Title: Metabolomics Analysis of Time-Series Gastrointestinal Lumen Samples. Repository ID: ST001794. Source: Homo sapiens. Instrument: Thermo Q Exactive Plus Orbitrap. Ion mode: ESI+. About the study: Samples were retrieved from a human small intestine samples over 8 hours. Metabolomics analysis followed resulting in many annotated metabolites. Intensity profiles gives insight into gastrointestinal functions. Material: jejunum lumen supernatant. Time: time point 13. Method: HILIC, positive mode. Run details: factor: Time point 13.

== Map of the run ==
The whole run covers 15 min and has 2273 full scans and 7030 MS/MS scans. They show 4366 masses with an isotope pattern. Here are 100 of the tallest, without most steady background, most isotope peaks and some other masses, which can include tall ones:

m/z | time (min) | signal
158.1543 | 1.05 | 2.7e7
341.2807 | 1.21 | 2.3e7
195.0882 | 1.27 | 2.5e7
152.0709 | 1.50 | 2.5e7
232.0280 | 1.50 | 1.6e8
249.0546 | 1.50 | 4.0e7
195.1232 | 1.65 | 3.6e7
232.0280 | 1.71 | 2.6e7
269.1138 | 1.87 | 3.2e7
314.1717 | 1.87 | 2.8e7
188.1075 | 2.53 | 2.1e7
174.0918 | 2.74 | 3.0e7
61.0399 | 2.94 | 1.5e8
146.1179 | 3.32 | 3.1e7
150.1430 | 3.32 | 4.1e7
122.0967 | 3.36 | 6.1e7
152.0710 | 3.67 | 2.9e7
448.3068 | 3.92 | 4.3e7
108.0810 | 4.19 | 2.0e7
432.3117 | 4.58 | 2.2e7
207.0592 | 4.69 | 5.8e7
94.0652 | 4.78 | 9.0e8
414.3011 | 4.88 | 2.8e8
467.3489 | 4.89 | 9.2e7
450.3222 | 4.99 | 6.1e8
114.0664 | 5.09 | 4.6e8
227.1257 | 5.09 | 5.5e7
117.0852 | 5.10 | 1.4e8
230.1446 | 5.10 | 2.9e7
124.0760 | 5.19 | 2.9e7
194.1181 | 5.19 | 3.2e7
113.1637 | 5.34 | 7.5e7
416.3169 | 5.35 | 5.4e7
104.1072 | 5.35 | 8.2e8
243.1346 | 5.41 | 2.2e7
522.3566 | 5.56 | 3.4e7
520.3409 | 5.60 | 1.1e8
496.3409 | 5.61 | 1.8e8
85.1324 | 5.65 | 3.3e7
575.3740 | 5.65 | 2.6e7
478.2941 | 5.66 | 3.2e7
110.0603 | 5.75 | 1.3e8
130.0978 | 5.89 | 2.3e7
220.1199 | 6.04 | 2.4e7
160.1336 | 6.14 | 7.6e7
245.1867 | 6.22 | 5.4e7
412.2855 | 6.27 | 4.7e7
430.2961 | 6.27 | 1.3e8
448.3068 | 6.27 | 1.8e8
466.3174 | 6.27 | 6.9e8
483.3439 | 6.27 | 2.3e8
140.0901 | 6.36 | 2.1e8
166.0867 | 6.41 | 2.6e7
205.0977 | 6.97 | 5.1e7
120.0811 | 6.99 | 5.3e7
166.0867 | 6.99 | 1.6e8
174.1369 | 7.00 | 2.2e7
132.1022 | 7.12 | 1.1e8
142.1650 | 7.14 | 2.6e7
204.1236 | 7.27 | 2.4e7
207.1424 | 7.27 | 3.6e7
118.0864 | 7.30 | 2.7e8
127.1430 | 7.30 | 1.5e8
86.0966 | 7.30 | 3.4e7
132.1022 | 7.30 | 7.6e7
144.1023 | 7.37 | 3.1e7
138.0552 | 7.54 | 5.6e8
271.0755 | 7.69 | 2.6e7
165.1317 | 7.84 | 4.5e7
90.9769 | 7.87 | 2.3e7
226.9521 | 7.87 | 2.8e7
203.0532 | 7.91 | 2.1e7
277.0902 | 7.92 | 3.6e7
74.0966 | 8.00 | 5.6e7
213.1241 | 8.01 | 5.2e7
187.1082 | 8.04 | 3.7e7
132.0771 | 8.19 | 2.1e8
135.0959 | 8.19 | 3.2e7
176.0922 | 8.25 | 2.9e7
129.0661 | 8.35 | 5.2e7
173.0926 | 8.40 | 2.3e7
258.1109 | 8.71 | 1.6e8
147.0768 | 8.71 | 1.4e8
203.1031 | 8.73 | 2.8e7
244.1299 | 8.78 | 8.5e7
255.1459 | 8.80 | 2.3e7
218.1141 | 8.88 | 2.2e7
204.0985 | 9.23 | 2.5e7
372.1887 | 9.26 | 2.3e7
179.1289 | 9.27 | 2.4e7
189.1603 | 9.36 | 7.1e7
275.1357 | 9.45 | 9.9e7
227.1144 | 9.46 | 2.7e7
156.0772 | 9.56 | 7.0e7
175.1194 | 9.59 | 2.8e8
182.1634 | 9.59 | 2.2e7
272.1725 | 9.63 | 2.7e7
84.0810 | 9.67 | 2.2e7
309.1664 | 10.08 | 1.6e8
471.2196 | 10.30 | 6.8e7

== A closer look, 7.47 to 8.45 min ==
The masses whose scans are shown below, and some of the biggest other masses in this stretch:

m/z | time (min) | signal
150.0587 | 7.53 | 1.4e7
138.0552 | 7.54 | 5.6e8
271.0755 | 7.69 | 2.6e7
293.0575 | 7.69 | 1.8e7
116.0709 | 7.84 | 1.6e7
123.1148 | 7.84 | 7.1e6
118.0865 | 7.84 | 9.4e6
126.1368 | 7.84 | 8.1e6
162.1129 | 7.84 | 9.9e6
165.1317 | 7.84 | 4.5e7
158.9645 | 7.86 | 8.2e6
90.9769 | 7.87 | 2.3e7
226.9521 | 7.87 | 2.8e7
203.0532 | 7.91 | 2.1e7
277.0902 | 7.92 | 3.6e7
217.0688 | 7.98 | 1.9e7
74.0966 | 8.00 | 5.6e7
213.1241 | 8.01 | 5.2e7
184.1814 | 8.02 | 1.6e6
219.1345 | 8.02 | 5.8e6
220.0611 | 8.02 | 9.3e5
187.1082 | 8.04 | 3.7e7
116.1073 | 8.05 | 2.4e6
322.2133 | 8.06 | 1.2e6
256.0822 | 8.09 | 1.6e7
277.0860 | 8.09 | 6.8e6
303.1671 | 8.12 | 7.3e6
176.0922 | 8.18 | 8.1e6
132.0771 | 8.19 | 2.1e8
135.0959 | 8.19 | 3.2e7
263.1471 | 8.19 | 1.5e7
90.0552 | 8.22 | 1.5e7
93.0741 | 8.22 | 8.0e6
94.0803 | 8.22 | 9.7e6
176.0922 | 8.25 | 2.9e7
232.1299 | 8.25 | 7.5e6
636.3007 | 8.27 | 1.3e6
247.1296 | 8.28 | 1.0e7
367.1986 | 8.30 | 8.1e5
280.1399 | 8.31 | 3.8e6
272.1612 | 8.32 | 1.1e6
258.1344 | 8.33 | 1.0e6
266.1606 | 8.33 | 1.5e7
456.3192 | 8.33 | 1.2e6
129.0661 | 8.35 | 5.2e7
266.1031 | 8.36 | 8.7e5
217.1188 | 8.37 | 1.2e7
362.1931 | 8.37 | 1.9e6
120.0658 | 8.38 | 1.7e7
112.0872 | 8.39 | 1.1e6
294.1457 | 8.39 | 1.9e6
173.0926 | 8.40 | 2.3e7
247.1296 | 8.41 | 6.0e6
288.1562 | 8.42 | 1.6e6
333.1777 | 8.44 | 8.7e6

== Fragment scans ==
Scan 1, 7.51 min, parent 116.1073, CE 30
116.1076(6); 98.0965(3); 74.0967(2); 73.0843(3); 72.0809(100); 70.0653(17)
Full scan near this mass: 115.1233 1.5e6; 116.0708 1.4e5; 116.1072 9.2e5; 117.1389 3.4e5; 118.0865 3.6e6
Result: Ion formula C6H14NO+; adduct and structure open. Confidence 1.00.

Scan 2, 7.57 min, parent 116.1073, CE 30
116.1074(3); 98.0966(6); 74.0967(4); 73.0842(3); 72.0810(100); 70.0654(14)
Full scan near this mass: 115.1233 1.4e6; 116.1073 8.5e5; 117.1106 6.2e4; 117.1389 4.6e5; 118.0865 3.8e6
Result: Ion formula C6H14NO+; adduct and structure open. Confidence 1.00.

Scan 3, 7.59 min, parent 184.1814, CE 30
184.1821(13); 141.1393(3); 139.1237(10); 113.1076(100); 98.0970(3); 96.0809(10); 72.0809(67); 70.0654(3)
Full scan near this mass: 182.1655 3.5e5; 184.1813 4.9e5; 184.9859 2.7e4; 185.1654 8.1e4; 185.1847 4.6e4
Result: Ion formula C10H22N3+; adduct and structure open. Confidence 1.00.

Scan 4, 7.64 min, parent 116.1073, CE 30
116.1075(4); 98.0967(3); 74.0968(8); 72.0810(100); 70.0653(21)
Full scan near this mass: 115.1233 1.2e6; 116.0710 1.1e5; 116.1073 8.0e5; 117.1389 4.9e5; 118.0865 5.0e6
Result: Ion formula C6H14NO+; adduct and structure open. Confidence 1.00.

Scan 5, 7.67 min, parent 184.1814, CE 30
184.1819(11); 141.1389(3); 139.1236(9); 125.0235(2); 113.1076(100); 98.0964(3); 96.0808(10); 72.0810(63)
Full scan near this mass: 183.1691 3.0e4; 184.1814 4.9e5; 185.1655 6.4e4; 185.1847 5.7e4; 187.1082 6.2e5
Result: Ion formula C10H22N3+; adduct and structure open. Confidence 1.00.

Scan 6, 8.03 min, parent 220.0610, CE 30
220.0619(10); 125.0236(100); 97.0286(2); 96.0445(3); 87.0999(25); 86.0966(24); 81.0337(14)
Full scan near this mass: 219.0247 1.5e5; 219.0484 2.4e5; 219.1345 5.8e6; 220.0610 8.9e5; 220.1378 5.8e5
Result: By mass alone: 81.0337 C5H5O+. Tentative formulas, best first: C9H12F2NOS+ 0.62; C11H10NO4+ 0.38. The first would be C9H11F2NOS as [M+H]+. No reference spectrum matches.

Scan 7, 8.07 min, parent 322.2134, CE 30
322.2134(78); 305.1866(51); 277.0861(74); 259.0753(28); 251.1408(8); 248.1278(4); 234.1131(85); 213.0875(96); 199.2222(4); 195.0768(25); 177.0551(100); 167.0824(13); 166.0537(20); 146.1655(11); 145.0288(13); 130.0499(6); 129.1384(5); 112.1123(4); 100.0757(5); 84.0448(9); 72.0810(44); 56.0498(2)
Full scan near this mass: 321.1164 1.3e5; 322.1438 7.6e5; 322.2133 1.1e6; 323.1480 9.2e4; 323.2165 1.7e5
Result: Losses from the precursor: NH3 to 305.1866. Likely formula C17H27N3O3 ([M+H]+, ion C17H28N3O3+). Confidence 0.79.
Possible structures for C17H27N3O3 [M+H]+ (probability):
- COc1cc(C=CC(=O)NCCCCNCCCN)ccc1O 0.09
- COc1cc(C=CC(=O)NCCCNCCCCN)ccc1O (in silico) 0.06
- something else 0.85

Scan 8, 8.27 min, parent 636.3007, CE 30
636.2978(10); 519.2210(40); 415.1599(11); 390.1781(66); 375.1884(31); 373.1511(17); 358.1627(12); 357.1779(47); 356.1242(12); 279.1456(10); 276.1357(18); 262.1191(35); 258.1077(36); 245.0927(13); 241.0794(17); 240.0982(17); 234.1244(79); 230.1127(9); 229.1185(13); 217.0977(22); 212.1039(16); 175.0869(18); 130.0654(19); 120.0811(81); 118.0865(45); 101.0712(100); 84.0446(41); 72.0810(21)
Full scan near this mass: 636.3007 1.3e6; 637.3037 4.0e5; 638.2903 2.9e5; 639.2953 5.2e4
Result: Likely formula C28H41N7O10 ([M+H]+, ion C28H42N7O10+). Confidence 1.00.
Possible structures for C28H41N7O10 [M+H]+ (probability):
- CC(C)C(NC(=O)C(CCC(=O)O)NC(=O)C(CCC(N)=O)NC(=O)C(Cc1ccccc1)NC(=O)C(N)CC(N)=O)C(=O)O (in silico) 0.22
- something else 0.78

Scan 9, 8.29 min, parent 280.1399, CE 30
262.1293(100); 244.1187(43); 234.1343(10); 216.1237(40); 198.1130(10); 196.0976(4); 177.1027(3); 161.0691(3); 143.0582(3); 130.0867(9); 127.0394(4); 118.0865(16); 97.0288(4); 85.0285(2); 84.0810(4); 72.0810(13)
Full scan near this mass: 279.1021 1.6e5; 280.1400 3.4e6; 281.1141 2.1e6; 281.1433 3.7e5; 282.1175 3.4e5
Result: Level 3: related to the [M+H]+ ion of a known compound, CC(C)CC(NC(C=O)C(O)C(O)C(O)CO)C(=O)O, with -CH2 (-14.0157 Da). (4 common, 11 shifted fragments) That gives C11H21NO7 ([M+H]+). Reads as one CH2 fewer (demethylated form or lower homolog). The link is tentative.

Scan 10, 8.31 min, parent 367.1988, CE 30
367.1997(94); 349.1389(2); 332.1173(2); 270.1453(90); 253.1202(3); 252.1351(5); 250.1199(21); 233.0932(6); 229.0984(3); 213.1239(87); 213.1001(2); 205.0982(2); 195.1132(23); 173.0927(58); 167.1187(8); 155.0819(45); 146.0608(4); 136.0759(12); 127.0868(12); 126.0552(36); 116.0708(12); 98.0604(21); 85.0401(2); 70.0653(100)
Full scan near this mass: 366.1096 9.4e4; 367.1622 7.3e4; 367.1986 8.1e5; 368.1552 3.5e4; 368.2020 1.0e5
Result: Likely formula C17H26N4O5 ([M+H]+, ion C17H27N4O5+). Confidence 0.98. Class: Polypeptides.
Possible structures for C17H26N4O5 [M+H]+ (probability):
- O=C(O)CNC(=O)C1CCCN1C(=O)C1CCCN1C(=O)C1CCCN1 (in silico) 0.09
- O=C(O)C1CCCN1C(=O)CNC(=O)C1CCCN1C(=O)C1CCCN1 (in silico) 0.07
- something else 0.84

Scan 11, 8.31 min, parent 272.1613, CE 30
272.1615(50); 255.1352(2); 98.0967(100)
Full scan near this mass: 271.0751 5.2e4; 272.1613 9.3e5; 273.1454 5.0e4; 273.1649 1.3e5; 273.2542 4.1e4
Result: Ion formula C12H22N3O4+; adduct and structure open. Confidence 0.98.

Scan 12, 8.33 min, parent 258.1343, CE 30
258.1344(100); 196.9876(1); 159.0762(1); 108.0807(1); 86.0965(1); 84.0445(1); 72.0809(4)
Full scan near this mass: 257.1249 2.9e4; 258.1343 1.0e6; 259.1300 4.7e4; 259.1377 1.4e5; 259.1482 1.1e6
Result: By mass alone: 108.0807 C7H10N+, 86.0965 C5H12N+, 84.0445 C4H6NO+, 72.0809 C4H10N+. Often a marker: 84.0445 (glutamate or glutamine fragment); isomers are possible. Tentative formulas, best first: C12H20NO5+ 0.88. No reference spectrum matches.

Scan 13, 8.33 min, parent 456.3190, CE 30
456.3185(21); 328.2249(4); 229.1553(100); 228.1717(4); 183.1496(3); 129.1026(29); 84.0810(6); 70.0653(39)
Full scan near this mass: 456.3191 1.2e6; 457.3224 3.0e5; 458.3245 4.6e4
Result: Likely formula C22H41N5O5 ([M+H]+, ion C22H42N5O5+). Confidence 0.99.
Possible structures for C22H41N5O5 [M+H]+ (probability):
- CC(C)CC(NC(=O)C1CCCN1C(=O)C(NC(=O)C(N)CCCCN)C(C)C)C(=O)O (in silico) 0.07
- CCC(C)C(NC(=O)C1CCCN1C(=O)C(NC(=O)C(N)CCCCN)C(C)C)C(=O)O (in silico) 0.05
- something else 0.88

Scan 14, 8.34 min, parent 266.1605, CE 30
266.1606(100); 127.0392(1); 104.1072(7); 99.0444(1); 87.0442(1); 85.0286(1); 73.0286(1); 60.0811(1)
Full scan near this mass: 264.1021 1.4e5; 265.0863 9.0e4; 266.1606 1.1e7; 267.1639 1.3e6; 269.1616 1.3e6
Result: Ion formula C11H24NO6+; adduct and structure open. Confidence 1.00.

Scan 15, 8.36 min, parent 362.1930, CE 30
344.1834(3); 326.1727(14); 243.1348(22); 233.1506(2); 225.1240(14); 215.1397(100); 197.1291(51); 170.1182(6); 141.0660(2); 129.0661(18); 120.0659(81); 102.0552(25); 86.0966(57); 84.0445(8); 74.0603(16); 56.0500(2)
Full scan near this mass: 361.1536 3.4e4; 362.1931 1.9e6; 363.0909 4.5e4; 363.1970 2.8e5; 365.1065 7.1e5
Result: Likely formula C15H27N3O7 ([M+H]+, ion C15H28N3O7+). Confidence 0.96. Class: Polypeptides.
Possible structures for C15H27N3O7 [M+H]+ (probability):
- Ile-Glu-Thr, CCC(C)C(N)C(=O)NC(CCC(=O)O)C(=O)NC(C(=O)O)C(C)O 0.25
- Leu-Glu-Thr, CC(C)CC(N)C(=O)NC(CCC(=O)O)C(=O)NC(C(=O)O)C(C)O 0.05
- something else 0.70

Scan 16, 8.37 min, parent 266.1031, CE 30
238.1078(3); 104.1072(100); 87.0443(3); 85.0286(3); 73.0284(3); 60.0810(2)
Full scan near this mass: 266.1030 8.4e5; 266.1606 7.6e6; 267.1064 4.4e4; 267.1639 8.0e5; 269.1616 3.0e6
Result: Tentative composition C13H16NO5+. This spectrum alone may not be enough to confirm it. The spectrum may be mixed.

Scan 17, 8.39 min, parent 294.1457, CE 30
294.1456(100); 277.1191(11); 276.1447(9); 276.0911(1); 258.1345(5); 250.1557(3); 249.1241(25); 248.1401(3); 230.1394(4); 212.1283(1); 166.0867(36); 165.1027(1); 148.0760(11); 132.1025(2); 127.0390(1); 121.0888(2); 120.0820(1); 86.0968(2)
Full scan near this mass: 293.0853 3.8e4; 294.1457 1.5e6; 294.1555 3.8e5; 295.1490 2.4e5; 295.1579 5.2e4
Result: Ion formula C14H20N3O4+; adduct and structure open. Confidence 0.99.

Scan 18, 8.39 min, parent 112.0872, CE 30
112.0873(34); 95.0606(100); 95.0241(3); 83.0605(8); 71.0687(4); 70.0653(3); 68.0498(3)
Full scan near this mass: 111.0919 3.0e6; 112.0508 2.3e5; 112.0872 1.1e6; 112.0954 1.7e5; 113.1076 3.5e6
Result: Histamine, NCCc1c[nH]cn1; C5H9N3, [M+H]+. No standard was run. Confidence 0.97.
Possible structures for C5H9N3 [M+H]+ (probability):
- Histamine, NCCc1c[nH]cn1 0.97
- something else 0.03

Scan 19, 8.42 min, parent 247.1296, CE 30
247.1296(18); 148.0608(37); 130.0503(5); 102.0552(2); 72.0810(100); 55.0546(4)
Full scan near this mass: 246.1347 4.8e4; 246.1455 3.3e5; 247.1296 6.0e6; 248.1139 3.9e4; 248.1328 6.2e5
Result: C10H18N2O5, seen as [M+H]+. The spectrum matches Val-Glu, CC(C)C(N)C(=O)NC(CCC(=O)O)C(=O)O (MSI level 2).

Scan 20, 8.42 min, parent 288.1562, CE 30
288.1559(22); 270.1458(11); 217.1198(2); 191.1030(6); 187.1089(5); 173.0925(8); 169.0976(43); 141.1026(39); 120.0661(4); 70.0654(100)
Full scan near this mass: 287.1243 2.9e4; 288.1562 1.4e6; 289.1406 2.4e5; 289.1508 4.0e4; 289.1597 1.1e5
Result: Likely formula C12H21N3O5 ([M+H]+, ion C12H22N3O5+). Confidence 1.00.
Possible structures for C12H21N3O5 [M+H]+ (probability):
- Pro-Ala-Thr, CC(NC(=O)C1CCCN1)C(=O)NC(C(=O)O)C(C)O 0.50
- something else 0.50

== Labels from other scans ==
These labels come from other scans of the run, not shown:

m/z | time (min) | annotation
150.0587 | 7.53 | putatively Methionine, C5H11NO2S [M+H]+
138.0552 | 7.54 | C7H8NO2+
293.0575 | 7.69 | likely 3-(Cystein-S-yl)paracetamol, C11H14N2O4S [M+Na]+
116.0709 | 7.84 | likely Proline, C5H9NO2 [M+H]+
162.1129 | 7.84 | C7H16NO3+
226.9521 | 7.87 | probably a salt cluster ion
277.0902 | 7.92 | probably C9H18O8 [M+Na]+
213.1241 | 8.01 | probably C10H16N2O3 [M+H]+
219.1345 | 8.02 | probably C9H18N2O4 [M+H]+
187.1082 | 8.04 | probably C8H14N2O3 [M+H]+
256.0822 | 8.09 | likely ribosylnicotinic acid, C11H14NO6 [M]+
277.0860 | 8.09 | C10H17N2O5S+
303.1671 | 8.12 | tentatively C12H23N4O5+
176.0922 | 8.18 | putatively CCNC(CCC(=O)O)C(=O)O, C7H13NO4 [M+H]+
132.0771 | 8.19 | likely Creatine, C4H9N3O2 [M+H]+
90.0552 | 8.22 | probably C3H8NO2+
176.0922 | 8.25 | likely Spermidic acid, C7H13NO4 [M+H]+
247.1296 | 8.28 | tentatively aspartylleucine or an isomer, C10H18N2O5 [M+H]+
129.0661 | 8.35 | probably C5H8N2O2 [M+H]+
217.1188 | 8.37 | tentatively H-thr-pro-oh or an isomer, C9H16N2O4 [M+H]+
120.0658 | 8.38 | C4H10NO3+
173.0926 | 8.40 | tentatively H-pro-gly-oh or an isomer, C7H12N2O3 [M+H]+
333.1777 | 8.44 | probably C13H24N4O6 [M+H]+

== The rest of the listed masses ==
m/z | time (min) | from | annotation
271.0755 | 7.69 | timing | probably [M+H]+ of the molecule that gives 293.0575 (likely 3-(Cystein-S-yl)paracetamol)
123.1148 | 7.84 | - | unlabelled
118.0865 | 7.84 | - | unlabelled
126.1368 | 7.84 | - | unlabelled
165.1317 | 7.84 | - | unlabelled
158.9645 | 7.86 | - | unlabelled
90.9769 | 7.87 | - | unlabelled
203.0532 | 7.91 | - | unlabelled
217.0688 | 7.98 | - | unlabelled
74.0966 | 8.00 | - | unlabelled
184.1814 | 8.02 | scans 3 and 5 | C10H22N3+
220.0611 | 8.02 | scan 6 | unlabelled
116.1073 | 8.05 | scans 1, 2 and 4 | C6H14NO+
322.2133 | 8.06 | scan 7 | probably C17H27N3O3 [M+H]+
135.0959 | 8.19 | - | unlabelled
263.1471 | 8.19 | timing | probably [2M+H]+ of the molecule that gives 132.0771 (likely Creatine)
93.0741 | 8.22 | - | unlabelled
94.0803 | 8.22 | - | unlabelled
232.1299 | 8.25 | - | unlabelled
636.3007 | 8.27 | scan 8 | probably C28H41N7O10 [M+H]+
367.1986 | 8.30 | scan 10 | probably C17H26N4O5 [M+H]+
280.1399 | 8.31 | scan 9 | probably C11H21NO7 [M+H]+
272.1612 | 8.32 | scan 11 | C12H22N3O4+
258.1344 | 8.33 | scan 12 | unlabelled
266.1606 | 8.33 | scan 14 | C11H24NO6+
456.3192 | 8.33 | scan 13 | probably C22H41N5O5 [M+H]+
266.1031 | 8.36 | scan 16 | tentatively C13H16NO5+ (the spectrum may be mixed)
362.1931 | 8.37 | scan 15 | probably C15H27N3O7 [M+H]+
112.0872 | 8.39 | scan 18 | Histamine, C5H9N3 [M+H]+
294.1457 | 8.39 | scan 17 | C14H20N3O4+
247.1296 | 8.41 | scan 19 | putatively Val-Glu, C10H18N2O5 [M+H]+
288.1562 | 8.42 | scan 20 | probably C12H21N3O5 [M+H]+

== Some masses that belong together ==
- At 7.69 min, 2 masses probably come from one molecule, likely 3-(Cystein-S-yl)paracetamol (C11H14N2O4S): 293.0575 [M+Na]+ and 271.0755 [M+H]+.
- At 8.19 min, 2 masses probably come from one molecule, likely Creatine (C4H9N3O2): 132.0771 [M+H]+ and 263.1471 [2M+H]+.